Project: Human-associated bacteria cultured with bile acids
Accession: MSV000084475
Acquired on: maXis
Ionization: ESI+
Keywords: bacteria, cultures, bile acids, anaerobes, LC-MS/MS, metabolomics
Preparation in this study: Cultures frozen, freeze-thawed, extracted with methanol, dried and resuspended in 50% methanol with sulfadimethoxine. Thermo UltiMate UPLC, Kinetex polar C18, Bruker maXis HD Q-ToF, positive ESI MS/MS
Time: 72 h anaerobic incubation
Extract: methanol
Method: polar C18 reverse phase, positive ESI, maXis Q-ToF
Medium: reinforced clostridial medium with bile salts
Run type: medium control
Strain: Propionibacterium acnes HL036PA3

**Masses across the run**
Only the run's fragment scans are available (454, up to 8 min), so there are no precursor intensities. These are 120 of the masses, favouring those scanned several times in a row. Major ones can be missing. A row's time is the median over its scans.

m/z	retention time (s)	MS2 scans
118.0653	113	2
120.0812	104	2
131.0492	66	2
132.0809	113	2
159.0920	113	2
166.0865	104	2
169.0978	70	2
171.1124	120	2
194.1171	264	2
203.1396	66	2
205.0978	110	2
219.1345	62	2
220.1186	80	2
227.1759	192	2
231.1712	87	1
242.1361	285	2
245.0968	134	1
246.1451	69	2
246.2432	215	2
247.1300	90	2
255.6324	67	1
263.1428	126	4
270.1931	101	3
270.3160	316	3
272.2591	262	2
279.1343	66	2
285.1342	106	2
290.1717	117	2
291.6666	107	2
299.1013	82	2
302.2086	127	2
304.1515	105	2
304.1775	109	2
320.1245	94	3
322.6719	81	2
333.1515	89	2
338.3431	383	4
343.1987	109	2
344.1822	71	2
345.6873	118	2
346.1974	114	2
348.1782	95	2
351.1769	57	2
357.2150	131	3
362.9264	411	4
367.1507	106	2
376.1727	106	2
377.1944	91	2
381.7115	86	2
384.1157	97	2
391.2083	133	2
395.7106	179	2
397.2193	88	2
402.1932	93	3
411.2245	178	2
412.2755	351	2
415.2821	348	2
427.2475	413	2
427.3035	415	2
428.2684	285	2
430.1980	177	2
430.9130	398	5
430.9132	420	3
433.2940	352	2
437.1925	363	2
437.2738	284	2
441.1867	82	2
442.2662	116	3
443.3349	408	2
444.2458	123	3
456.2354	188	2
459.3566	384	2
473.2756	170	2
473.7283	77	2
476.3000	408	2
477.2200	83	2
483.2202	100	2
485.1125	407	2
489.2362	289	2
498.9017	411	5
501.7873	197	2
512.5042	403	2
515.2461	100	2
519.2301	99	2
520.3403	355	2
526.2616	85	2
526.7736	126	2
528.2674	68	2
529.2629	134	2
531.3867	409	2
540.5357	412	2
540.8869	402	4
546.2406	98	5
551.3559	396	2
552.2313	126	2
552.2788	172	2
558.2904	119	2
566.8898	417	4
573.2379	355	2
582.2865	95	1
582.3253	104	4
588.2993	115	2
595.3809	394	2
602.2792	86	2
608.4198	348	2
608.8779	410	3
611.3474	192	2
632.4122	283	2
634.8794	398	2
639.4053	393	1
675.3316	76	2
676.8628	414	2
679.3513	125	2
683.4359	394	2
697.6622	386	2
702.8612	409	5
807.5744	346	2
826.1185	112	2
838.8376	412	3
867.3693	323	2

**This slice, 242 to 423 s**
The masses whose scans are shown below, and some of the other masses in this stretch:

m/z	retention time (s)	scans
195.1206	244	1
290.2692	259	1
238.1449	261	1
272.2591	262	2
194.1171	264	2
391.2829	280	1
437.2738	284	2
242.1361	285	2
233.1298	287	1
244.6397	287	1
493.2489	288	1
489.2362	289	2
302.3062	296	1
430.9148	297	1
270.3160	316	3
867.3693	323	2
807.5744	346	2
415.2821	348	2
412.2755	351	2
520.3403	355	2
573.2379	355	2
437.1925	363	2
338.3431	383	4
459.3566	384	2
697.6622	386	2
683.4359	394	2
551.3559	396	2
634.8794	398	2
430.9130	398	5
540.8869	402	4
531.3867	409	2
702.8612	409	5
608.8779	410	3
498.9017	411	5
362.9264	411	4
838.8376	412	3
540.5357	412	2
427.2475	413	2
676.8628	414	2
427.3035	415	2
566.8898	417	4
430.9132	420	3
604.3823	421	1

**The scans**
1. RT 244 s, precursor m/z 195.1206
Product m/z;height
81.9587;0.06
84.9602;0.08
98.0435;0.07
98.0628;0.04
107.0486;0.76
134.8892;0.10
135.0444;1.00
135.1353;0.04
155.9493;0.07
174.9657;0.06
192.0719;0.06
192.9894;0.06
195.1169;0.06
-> The ion is C11H16NO2+. What was isolated is the M+1 isotope of that ion. (p = 0.93)

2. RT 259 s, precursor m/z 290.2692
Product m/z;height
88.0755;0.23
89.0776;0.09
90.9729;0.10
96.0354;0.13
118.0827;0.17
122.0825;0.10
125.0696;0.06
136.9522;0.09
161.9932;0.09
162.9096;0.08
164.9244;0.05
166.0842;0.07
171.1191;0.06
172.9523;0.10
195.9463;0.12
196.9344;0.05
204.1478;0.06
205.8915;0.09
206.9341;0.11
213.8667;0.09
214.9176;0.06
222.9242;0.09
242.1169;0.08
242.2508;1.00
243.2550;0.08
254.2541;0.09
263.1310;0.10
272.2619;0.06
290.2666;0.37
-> Ion formula probably C16H36NO3+. This scan alone may not settle the call. Some main peaks are unassigned, so the spectrum may be mixed.

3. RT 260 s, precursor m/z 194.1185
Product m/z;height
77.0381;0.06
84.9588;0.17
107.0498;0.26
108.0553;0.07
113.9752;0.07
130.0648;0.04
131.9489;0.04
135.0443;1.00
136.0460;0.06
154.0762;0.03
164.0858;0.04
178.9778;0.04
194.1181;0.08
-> The ion is C11H16NO2+. This scan alone may not settle the call. (p = 0.97).
Fragment ions: 194.1181 C11H16NO2+ precursor; 135.0443 C8H7O2+ (loss of C3H9N); 130.0648 C9H8N+; 107.0498 C7H7O+ (loss of C4H9NO); 77.0381 C6H5+

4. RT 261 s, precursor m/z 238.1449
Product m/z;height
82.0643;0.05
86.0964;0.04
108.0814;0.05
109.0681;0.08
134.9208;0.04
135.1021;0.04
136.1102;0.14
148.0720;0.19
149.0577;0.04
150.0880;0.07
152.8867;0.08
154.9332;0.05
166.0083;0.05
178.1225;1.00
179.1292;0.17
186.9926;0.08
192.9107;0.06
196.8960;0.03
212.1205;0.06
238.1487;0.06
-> Likely formula C13H19NO3 ([M+H]+, ion C13H20NO3+). This scan alone may not settle the call. (p = 0.82).
Fragment ions: 178.1225 C11H16NO+ (loss of C2H4O2); 135.1021 C6H15O3+; 108.0814 C7H10N+; 82.0643 C5H8N+

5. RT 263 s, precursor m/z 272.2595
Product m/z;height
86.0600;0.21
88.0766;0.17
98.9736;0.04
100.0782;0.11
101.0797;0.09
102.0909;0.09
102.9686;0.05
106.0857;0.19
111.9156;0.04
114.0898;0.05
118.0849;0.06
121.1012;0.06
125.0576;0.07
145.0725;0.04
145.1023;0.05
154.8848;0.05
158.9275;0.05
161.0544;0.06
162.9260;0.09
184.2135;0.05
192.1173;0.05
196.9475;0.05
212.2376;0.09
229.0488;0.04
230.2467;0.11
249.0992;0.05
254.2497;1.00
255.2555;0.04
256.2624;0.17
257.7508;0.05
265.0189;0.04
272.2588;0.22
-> Ion formula probably C16H34NO2+.

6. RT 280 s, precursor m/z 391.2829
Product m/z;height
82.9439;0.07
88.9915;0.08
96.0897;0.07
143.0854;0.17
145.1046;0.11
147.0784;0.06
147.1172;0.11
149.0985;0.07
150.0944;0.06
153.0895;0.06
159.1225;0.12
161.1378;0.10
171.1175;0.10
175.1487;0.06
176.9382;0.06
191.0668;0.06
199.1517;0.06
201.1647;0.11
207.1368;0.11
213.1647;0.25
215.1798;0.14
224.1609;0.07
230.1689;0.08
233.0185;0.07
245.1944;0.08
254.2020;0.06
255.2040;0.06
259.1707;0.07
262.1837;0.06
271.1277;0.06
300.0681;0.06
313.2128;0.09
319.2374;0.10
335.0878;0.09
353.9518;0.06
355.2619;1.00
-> Likely formula C24H38O4 ([M+H]+, ion C24H39O4+). (p = 0.84).
Fragment ions: 355.2619 C24H35O2+ (loss of 2 H2O); 259.1707 C17H23O2+; 215.1798 C16H23+; 213.1647 C16H21+; 207.1368 C13H19O2+; 201.1647 C15H21+; 175.1487 C13H19+; 171.1175 C13H15+; 147.1172 C11H15+; 143.0854 C11H11+
Candidates for C24H38O4 [M+H]+, with the chance of each: Apocholic acid, CC(CCC(=O)O)C1CCC2=C3CCC4CC(O)CCC4(C)C3CC(O)C21C 0.07; 12alpha-hydroxy-3-oxo-5beta-cholan-24-oate, CC(CCC(=O)O)C1CCC2C3CCC4CC(=O)CCC4(C)C3CC(O)C12C 0.04; 3a,7k-chenodeoxy-cholic-acid, CC(CCC(=O)O)C1CCC2C3C(=O)CC4CC(O)CCC4(C)C3CCC12C 0.03; other 0.86

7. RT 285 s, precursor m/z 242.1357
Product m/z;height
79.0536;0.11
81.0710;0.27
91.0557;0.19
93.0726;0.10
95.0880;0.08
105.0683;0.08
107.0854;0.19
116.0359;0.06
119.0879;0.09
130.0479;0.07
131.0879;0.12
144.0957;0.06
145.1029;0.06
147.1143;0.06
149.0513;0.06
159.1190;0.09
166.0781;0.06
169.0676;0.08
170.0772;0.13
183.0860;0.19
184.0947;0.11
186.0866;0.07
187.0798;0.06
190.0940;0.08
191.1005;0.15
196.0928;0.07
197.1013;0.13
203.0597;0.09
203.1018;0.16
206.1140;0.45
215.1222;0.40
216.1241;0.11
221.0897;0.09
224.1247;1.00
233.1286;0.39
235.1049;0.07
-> Losses from the precursor: H2O to 224.1247, 2 H2O to 206.1140.

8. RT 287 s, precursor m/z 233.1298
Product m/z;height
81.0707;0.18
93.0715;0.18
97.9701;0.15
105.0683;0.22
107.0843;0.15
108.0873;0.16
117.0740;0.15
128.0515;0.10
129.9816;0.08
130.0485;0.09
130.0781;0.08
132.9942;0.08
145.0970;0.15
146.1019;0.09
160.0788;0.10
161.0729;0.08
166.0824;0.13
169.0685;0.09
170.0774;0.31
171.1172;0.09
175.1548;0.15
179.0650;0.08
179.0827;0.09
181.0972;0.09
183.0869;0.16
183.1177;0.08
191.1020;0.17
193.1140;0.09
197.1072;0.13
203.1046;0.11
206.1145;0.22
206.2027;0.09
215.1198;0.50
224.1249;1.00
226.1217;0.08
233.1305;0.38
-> Losses from the precursor: H2O to 215.1198. By mass alone: 171.1172 C13H15+, 145.0970 C6H13N2O2+, 81.0707 C6H9+.

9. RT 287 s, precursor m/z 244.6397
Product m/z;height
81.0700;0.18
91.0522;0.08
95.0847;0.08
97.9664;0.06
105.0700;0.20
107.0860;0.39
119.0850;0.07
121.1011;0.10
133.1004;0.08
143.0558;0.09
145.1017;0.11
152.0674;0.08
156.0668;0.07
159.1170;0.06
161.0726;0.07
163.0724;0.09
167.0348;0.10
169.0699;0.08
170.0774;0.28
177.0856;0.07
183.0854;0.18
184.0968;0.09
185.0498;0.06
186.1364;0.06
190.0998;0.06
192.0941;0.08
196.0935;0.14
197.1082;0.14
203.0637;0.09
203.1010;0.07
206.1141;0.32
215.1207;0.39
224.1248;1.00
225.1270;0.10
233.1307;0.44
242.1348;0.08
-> Not annotated.

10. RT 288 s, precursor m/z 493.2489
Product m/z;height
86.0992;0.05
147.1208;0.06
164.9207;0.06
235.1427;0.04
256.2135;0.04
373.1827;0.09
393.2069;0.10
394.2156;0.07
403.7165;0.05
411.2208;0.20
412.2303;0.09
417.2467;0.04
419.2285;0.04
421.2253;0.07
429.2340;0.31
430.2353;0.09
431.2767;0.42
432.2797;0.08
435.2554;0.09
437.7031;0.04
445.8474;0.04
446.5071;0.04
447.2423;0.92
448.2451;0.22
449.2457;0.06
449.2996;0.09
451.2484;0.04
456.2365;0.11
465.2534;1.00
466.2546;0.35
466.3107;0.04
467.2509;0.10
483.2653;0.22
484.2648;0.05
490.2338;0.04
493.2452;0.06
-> Formula candidates: C24H37N4O5S+ 0.14. Losses from the precursor: CO to 465.2534, CH2O2 to 447.2423, CH2O2 + H2O to 429.2340.

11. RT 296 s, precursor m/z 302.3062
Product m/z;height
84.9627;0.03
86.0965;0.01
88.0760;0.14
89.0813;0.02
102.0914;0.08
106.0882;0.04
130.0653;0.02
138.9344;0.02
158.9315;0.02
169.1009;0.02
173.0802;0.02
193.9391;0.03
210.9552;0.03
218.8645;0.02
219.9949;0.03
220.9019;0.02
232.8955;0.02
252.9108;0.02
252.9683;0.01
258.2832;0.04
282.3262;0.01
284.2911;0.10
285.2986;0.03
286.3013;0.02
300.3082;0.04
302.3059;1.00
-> The ion is C18H40NO2+.

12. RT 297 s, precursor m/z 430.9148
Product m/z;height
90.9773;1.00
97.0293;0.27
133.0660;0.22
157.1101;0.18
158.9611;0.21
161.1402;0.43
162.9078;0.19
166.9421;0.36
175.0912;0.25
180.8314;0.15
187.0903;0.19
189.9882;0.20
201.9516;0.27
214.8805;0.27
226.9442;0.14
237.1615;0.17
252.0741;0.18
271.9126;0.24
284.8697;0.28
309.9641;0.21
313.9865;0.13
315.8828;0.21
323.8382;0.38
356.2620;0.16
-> Reads as salt cluster ion. (p = 0.65)

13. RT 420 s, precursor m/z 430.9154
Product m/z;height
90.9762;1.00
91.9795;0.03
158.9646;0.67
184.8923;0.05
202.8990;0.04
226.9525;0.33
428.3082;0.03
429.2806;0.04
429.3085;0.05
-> Reads as salt cluster ion. (p = 0.84)

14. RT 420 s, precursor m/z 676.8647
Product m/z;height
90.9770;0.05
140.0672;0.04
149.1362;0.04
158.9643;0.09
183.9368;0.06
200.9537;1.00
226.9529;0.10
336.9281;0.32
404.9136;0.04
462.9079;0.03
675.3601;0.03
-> Reads as inorganic or metal-containing ion. (p = 0.80)

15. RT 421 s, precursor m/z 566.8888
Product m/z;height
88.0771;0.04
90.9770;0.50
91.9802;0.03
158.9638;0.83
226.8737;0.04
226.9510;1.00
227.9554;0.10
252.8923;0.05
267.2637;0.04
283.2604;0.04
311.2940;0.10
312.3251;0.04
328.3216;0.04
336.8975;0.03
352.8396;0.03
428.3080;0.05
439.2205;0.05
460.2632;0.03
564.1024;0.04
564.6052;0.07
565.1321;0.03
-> Reads as salt cluster ion. (p = 0.80)

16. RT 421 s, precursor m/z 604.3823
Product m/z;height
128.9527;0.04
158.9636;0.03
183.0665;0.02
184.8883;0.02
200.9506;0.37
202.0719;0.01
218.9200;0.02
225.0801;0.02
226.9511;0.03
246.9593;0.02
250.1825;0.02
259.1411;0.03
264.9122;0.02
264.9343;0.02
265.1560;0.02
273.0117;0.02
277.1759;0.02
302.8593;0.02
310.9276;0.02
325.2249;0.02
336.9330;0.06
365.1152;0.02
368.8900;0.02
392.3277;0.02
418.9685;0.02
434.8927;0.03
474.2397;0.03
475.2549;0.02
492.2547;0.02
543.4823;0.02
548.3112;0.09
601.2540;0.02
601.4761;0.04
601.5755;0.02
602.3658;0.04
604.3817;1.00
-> Ion formula probably C32H55NNaO8+. (p = 0.55).
Fragment ions: 604.3817 C32H55NNaO8+ precursor; 492.2547 C24H39NNaO8+; 392.3277 C26H43NNa+; 277.1759 C15H26NaO3+; 265.1560 C17H22NaO+; 200.9506 C3NNaO8+•

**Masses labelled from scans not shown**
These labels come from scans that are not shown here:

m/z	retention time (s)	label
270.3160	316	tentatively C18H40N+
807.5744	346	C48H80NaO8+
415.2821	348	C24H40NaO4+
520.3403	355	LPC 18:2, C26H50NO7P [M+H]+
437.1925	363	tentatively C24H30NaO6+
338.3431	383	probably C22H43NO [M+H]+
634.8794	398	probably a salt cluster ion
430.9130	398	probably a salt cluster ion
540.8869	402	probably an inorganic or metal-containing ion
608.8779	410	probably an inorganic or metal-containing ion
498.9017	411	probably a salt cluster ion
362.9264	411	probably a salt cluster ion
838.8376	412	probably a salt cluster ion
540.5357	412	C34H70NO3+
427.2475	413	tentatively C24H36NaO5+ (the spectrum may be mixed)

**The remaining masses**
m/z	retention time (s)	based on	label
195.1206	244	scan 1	perhaps an isotope peak of C11H16NO2+
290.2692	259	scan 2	tentatively C16H36NO3+ (the spectrum may be mixed)
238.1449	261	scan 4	probably C13H19NO3 [M+H]+
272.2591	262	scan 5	tentatively C16H34NO2+
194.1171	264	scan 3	probably C11H16NO2+
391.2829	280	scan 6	probably C24H38O4 [M+H]+
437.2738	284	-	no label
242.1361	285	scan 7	no label
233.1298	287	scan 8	no label
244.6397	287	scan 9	no label
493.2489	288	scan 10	no label
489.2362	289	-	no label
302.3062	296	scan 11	probably C18H40NO2+
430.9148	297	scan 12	probably a salt cluster ion
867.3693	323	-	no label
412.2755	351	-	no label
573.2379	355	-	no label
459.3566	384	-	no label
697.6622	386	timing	probably [2M+Na]+ of the molecule that gives 338.3431 (C22H43NO)
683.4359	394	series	likely an ethoxylated polymer, one of a series 44.026 Da apart in neutral mass
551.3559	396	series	likely an ethoxylated polymer, one of a series 44.026 Da apart in neutral mass
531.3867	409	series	likely an ethoxylated polymer, one of a series 44.026 Da apart in neutral mass
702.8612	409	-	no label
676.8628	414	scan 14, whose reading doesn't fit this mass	no label
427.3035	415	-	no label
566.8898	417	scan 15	probably a salt cluster ion
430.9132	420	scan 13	probably a salt cluster ion
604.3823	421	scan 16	tentatively C32H55NNaO8+

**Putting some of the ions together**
- At 383 s, 2 masses probably come from one molecule, C22H43NO: 338.3431 [M+H]+ and 697.6622 [2M+Na]+.